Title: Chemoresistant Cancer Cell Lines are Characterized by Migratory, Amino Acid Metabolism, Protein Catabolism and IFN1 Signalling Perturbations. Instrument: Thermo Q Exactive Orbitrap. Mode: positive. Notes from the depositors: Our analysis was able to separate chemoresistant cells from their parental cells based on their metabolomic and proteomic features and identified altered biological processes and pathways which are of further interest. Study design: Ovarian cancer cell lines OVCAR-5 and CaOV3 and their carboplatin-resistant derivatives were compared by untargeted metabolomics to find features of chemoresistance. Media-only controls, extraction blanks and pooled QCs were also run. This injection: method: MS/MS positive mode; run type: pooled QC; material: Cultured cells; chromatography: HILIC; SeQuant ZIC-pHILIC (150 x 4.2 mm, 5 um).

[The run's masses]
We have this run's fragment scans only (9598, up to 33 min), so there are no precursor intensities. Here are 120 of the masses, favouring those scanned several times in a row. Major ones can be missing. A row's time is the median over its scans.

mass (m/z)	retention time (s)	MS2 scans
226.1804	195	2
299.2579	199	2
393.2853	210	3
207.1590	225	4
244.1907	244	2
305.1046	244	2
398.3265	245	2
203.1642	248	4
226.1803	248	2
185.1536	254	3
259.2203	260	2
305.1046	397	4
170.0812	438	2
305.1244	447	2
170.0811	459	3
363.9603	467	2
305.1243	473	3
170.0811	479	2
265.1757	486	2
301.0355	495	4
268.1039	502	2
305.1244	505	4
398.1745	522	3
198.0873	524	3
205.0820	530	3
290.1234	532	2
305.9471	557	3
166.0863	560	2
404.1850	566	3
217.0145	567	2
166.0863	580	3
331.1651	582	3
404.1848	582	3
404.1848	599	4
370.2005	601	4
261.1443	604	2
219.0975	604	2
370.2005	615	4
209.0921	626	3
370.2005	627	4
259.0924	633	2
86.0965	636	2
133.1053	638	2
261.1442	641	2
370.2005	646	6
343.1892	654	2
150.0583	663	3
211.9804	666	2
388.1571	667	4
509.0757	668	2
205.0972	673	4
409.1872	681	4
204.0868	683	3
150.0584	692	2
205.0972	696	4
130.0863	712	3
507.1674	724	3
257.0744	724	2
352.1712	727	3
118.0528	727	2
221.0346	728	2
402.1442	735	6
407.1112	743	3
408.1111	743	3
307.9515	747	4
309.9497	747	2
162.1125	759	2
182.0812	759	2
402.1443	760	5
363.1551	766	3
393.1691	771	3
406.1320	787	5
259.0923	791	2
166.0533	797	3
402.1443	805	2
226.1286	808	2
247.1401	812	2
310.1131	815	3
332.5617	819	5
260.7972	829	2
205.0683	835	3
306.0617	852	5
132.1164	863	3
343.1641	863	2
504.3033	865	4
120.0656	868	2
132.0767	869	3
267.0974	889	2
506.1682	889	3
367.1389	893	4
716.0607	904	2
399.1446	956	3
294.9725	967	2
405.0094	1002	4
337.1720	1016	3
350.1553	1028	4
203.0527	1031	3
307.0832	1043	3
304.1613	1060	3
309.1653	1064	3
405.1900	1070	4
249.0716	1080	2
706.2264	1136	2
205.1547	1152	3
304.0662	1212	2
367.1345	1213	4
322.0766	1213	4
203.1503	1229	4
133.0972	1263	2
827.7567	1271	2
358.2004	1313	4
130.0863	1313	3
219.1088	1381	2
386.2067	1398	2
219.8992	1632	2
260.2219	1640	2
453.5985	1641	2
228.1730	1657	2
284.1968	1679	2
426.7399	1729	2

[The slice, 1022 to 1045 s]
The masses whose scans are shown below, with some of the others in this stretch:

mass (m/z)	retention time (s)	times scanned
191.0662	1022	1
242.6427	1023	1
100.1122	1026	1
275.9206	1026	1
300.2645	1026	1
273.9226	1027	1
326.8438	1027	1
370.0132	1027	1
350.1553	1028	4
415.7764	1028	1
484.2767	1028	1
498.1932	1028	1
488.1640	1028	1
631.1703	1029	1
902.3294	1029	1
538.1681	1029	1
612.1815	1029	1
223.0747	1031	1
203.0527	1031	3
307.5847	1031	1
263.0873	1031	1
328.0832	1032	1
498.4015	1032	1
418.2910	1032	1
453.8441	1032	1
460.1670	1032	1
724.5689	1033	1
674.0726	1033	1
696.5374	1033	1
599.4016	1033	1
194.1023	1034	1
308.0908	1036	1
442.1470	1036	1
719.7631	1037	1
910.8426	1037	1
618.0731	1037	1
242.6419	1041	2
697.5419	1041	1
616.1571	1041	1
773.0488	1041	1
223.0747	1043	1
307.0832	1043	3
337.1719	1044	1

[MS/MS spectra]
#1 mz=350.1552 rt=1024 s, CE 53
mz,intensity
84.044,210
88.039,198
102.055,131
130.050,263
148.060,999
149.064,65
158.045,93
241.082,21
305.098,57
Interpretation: Likely formula C13H20N2O8 ([M+NH4]+, ion C13H24N3O8+). (p = 0.85).
Fragment ions:
- 84.044: C4H6NO+
- 88.039: C3H6NO2+
- 102.055: C4H8NO2+
- 130.050: C5H8NO3+
- 148.060: C5H10NO4+
- 158.045: C6H8NO4+
- 305.098: C11H17N2O8+ (C2H7N lost)

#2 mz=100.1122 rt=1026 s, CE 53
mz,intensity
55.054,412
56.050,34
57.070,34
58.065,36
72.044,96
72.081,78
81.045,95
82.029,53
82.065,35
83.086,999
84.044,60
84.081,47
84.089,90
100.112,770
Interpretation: Composition C6H14N+; not identified further. (p = 1.00).
Fragment ions:
- 55.054: C4H7+ (C2H7N lost)
- 72.081: C4H10N+ (C2H4 lost)
- 83.086: C6H11+ (NH3 lost)
- 84.081: C5H10N+ (CH4 lost)
- 100.112: C6H14N+ precursor

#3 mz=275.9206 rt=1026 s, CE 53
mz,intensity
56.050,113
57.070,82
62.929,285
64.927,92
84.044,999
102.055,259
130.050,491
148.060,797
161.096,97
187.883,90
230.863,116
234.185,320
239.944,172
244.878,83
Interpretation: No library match. No formula scored well. Mass differences fit HCl to 239.944, C2H7N to 230.863. By mass alone: 57.070 C4H9+, 56.050 C3H6N+.

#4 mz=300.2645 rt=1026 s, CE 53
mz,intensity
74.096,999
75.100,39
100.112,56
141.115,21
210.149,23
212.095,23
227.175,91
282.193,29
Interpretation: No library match. Tentative formulas, best first: C16H34N3O2+ 0.67. If right, neutral C16H33N3O2, [M+H]+. Assuming C16H34N3O2+: fragment formulas: 227.175 C12H23N2O2+, 100.112 C6H14N+, 74.096 C4H12N+.

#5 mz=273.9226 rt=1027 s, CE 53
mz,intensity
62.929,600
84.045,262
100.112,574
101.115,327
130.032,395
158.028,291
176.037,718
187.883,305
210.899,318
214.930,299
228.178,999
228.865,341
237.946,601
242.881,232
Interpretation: Likely inorganic or metal-containing ion. (p = 0.80)

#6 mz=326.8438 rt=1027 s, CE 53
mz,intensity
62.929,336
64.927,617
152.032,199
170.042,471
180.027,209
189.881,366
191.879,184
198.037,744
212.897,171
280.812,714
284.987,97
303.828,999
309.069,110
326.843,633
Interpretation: Likely inorganic or metal-containing ion. (p = 0.80) The spectrum may be mixed.

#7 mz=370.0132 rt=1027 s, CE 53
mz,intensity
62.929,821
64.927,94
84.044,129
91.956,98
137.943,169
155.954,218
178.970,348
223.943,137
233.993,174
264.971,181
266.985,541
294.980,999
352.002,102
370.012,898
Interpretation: Likely inorganic or metal-containing ion. (p = 0.80)

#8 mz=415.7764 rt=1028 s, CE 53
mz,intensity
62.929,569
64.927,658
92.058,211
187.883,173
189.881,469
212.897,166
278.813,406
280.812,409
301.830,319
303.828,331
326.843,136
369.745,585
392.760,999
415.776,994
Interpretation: Likely inorganic or metal-containing ion. (p = 0.80)

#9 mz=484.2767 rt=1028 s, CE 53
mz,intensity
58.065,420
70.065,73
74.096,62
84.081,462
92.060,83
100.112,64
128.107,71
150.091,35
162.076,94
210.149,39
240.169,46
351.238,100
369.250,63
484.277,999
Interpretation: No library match. No formula scored well. By mass alone: 162.076 C6H12NO4+, 128.107 C7H14NO+, 100.112 C6H14N+, 84.081 C5H10N+, 74.096 C4H12N+, 70.065 C4H8N+, 58.065 C3H8N+. Often a marker: 84.081 (lysine or pipecolate immonium), 70.065 (proline immonium); isomers are possible.

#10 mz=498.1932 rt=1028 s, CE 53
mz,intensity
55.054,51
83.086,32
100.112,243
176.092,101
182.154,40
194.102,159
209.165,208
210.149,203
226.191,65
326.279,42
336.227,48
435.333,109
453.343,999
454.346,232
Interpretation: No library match. No formula scored well. By mass alone: 100.112 C6H14N+, 55.054 C4H7+. The spectrum may be mixed.

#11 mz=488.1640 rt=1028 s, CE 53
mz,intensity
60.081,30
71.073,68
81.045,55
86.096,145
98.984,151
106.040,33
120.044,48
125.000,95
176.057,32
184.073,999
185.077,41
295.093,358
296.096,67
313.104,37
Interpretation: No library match. Tentative formulas, best first: C21H27N3NaO9+ 0.26. By mass alone: 86.096 C5H12N+, 81.045 C4H5N2+.

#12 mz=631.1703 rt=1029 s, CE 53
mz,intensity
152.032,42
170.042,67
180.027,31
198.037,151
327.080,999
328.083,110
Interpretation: Composition C22H32N4NaO16+; not identified further. (p = 0.98).
Fragment ions:
- 152.032: C5H7NNaO3+
- 170.042: C5H9NNaO4+
- 198.037: C6H9NNaO5+

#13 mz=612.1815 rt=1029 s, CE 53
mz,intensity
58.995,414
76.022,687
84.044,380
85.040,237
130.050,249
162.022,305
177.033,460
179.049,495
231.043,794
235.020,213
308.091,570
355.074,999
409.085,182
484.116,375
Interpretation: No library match. Tentative formulas, best first: C21H34N5O14S+ 0.10. By mass alone: 130.050 C5H8NO3+, 85.040 C3H5N2O+, 84.044 C4H6NO+. Often a marker: 84.044 (glutamate or glutamine fragment); isomers are possible.

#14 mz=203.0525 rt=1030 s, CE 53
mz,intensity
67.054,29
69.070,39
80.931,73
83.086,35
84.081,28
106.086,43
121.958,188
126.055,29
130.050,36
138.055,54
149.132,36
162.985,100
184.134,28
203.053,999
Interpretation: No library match. No formula scored well. By mass alone: 138.055 C7H8NO2+, 130.050 C5H8NO3+, 126.055 C6H8NO2+.

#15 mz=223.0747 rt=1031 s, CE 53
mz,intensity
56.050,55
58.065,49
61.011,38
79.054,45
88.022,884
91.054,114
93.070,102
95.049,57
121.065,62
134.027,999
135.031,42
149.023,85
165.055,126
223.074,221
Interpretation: Likely Cystathionine, NC(CCSCC(N)C(=O)O)C(=O)O (C7H14N2O4S, [M+H]+). (p = 0.79).
Fragment ions:
- 56.050: C3H6N+
- 58.065: C3H8N+
- 79.054: C6H7+
- 88.022: C3H6NS+
- 91.054: C7H7+
- 93.070: C7H9+
- 95.049: C6H7O+
- 134.027: C4H8NO2S+ (C3H7NO2 lost)
- 223.074: C7H15N2O4S+ precursor
Candidates for C7H14N2O4S [M+H]+, with the chance of each:
- Cystathionine, NC(CCSCC(N)C(=O)O)C(=O)O 0.79
- none of these 0.21

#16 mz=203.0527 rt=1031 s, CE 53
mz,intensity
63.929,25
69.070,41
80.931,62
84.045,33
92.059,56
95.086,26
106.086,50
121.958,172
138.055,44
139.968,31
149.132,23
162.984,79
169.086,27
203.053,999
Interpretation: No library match. No formula scored well. By mass alone: 138.055 C7H8NO2+, 84.045 C4H6NO+. Often a marker: 84.045 (glutamate or glutamine fragment); isomers are possible.

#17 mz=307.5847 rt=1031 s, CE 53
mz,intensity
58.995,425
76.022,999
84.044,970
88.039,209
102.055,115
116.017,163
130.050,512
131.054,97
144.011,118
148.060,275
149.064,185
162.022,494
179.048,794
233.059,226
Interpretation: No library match. No formula scored well. By mass alone: 102.055 C4H8NO2+, 88.039 C3H6NO2+, 84.044 C4H6NO+. Often a marker: 84.044 (glutamate or glutamine fragment); isomers are possible. The spectrum may be mixed.

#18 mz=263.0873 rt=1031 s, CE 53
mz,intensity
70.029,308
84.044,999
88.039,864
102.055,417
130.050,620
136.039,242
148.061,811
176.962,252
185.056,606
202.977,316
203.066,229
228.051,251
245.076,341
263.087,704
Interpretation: [M+H]+ of C9H14N2O7. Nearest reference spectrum Asp-Glu, NC(CC(=O)O)C(=O)NC(CCC(=O)O)C(=O)O; the fit is partial, so an isomer is as likely.
Fragment ions:
- 70.029: C3H4NO+
- 84.044: C4H6NO+
- 88.039: C3H6NO2+
- 102.055: C4H8NO2+
- 130.050: C5H8NO3+
- 136.039: C7H6NO2+
- 148.061: C5H10NO4+
- 185.056: C7H9N2O4+ (C2H6O3 lost)
- 203.066: C7H11N2O5+ (C2H4O2 lost)
- 228.051: C9H10NO6+ (H2O + NH3 lost)
- 245.076: C9H13N2O6+ (H2O lost)
- 263.087: C9H15N2O7+ precursor

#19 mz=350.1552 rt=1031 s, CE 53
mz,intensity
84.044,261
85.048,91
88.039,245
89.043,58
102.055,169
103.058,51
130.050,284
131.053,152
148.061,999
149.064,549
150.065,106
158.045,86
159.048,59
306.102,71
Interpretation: Likely formula C13H20N2O8 ([M+NH4]+, ion C13H24N3O8+). (p = 0.81).
Fragment ions:
- 84.044: C4H6NO+
- 88.039: C3H6NO2+
- 102.055: C4H8NO2+
- 130.050: C5H8NO3+
- 148.061: C5H10NO4+
- 158.045: C6H8NO4+

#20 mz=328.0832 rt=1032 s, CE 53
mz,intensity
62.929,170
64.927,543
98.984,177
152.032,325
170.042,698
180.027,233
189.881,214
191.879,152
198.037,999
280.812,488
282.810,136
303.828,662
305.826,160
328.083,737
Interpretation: Composition C11H16N2NaO8+; not identified further. The selected precursor is its M+1 isotope peak.

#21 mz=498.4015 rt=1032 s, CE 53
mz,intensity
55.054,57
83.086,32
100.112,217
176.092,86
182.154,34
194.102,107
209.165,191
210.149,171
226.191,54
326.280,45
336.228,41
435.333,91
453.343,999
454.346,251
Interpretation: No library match. No formula scored well. Mass differences fit C2H7N to 453.343. By mass alone: 100.112 C6H14N+, 55.054 C4H7+.

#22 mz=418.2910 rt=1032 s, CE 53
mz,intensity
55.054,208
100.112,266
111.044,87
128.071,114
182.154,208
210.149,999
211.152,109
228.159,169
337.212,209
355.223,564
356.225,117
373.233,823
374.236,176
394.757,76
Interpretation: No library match. Tentative formulas, best first: C20H40N3O6+ 0.64. If right, neutral C20H39N3O6, [M+H]+. Assuming C20H40N3O6+: assigned product ions: 373.233 C18H33N2O6+, 355.223 C18H31N2O5+, 337.212 C18H29N2O4+, 228.159 C12H22NO3+, 210.149 C12H20NO2+, 182.154 C11H20NO+, 128.071 C6H10NO2+, 111.044 C6H7O2+, 100.112 C6H14N+, 55.054 C4H7+. Mass differences fit C2H7N to 373.233.

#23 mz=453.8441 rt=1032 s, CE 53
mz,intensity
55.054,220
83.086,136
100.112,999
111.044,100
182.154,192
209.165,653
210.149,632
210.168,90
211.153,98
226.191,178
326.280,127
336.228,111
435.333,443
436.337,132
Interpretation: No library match. No formula scored well. By mass alone: 111.044 C6H7O2+, 100.112 C6H14N+, 83.086 C6H11+, 55.054 C4H7+. The spectrum may be mixed.

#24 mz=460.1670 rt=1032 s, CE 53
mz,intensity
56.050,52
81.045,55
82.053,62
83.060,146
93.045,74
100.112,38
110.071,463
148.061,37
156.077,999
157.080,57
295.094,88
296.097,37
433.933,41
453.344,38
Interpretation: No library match. Tentative formulas, best first: C17H26N5O10+ 0.24. By mass alone: 156.077 C6H10N3O2+, 110.071 C5H8N3+, 93.045 C5H5N2+, 83.060 C4H7N2+, 81.045 C4H5N2+, 56.050 C3H6N+. Often a marker: 110.071 (histidine immonium); isomers are possible.

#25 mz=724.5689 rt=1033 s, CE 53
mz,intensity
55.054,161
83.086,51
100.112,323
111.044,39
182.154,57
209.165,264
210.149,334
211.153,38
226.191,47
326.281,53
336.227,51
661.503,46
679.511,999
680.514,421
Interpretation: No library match. No formula scored well. Mass differences fit C2H7N to 679.511. By mass alone: 100.112 C6H14N+, 83.086 C6H11+, 55.054 C4H7+.

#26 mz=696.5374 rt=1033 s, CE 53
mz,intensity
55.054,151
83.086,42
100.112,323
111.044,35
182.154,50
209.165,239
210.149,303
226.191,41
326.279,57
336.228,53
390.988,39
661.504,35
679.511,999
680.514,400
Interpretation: Tentatively O=C1CCCCC(=O)NCCCCCCNC(=O)CCCCC(=O)NCCCCCCNC(=O)CCCCC(=O)NCCCCCCN1 or a related isomer (C36H66N6O6, [M+NH4]+). (p = 0.51).
Fragment ions:
- 55.054: C4H7+
- 83.086: C6H11+
- 100.112: C6H14N+
- 182.154: C11H20NO+
- 209.165: C12H21N2O+
- 210.149: C12H20NO2+
- 226.191: C12H24N3O+
- 336.228: C18H30N3O3+
- 679.511: C36H67N6O6+ (NH3 lost)
Candidates for C36H66N6O6 [M+NH4]+, with the chance of each:
- O=C1CCCCC(=O)NCCCCCCNC(=O)CCCCC(=O)NCCCCCCNC(=O)CCCCC(=O)NCCCCCCN1 0.36
- none of these 0.64

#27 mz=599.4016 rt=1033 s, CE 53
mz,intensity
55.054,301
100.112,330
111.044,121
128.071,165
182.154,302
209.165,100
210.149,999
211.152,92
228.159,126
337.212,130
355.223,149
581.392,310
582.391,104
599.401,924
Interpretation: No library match. Tentative formulas, best first: C30H55N4O8+ 0.88. If right, neutral C30H54N4O8, [M+H]+. Assuming C30H55N4O8+: fragments: 581.392 C30H53N4O7+, 355.223 C18H31N2O5+, 337.212 C18H29N2O4+, 228.159 C12H22NO3+, 210.149 C12H20NO2+, 209.165 C12H21N2O+, 182.154 C11H20NO+, 128.071 C6H10NO2+, 111.044 C6H7O2+, 100.112 C6H14N+, 55.054 C4H7+. Mass differences fit H2O to 581.392.

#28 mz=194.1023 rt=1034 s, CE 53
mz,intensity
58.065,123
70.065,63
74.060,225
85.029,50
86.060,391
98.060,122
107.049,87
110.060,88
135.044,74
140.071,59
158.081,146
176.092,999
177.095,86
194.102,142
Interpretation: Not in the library, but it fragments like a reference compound (CCCNC(C=O)C(O)C(O)C(O)CO) offset by -28.0313 = -C2H4. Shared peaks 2, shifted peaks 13. Formula C7H15NO5, [M+H]+. Treat the relationship as a lead only.
Fragment ions:
- 58.065: C3H8N+
- 70.065: C4H8N+
- 74.060: C3H8NO+
- 85.029: C4H5O2+
- 86.060: C4H8NO+
- 98.060: C5H8NO+
- 110.060: C6H8NO+
- 140.071: C7H10NO2+ (3 H2O lost)
- 158.081: C7H12NO3+ (2 H2O lost)
- 176.092: C7H14NO4+ (H2O lost)
- 194.102: C7H16NO5+ precursor

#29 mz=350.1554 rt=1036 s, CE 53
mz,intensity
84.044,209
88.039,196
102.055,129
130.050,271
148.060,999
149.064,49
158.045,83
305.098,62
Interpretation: Likely formula C13H20N2O8 ([M+NH4]+, ion C13H24N3O8+). (p = 0.85).
Fragment ions:
- 84.044: C4H6NO+
- 88.039: C3H6NO2+
- 102.055: C4H8NO2+
- 130.050: C5H8NO3+
- 148.060: C5H10NO4+
- 158.045: C6H8NO4+
- 305.098: C11H17N2O8+ (C2H7N lost)

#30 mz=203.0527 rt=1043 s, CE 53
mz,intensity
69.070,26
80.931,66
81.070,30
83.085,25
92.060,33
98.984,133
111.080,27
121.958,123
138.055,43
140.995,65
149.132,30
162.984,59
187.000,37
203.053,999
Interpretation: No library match. No formula scored well. By mass alone: 138.055 C7H8NO2+.

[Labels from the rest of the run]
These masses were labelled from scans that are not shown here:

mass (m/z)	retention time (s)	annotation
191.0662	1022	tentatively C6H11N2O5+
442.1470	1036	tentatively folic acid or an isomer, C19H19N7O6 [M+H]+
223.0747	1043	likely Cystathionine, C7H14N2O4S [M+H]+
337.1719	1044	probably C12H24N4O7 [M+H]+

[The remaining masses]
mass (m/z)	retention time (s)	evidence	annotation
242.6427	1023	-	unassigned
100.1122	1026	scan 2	C6H14N+
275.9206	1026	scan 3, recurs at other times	unassigned (perhaps background, or a peak's tail)
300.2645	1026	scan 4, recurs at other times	unassigned (perhaps background, or a peak's tail)
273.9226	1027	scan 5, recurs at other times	probably an inorganic or metal-containing ion (perhaps background, or a peak's tail)
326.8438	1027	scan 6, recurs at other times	probably an inorganic or metal-containing ion (perhaps background, or a peak's tail)
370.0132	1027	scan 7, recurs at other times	probably an inorganic or metal-containing ion (perhaps background, or a peak's tail)
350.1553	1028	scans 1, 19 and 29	probably C13H20N2O8 [M+NH4]+
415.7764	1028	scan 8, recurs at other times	probably an inorganic or metal-containing ion (perhaps background, or a peak's tail)
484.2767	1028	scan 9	unassigned
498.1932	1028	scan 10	unassigned
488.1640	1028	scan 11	unassigned
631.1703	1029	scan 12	C22H32N4NaO16+
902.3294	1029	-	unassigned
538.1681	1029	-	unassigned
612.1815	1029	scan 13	unassigned
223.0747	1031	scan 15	likely Cystathionine, C7H14N2O4S [M+H]+
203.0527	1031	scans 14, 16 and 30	unassigned
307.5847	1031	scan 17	unassigned
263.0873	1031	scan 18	tentatively Asp-Glu or an isomer, C9H14N2O7 [M+H]+
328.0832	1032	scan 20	perhaps an isotope peak of C11H16N2NaO8+
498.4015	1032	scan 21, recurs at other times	unassigned (perhaps background, or a peak's tail)
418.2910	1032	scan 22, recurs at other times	unassigned (perhaps background, or a peak's tail)
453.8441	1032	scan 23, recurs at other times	unassigned (perhaps background, or a peak's tail)
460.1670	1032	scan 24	unassigned
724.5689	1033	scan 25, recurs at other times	unassigned (perhaps background, or a peak's tail)
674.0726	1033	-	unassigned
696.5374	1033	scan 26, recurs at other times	tentatively O=C1CCCCC(=O)NCCCCCCNC(=O)CCCCC(=O)NCCCCCCNC(=O)CCCCC(=O)NCCCCCCN1 or an isomer, C36H66N6O6 [M+NH4]+, usually a lab contaminant (perhaps background, or a peak's tail)
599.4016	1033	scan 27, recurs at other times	unassigned (perhaps background, or a peak's tail)
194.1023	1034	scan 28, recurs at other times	probably C7H15NO5 [M+H]+ (perhaps background, or a peak's tail)
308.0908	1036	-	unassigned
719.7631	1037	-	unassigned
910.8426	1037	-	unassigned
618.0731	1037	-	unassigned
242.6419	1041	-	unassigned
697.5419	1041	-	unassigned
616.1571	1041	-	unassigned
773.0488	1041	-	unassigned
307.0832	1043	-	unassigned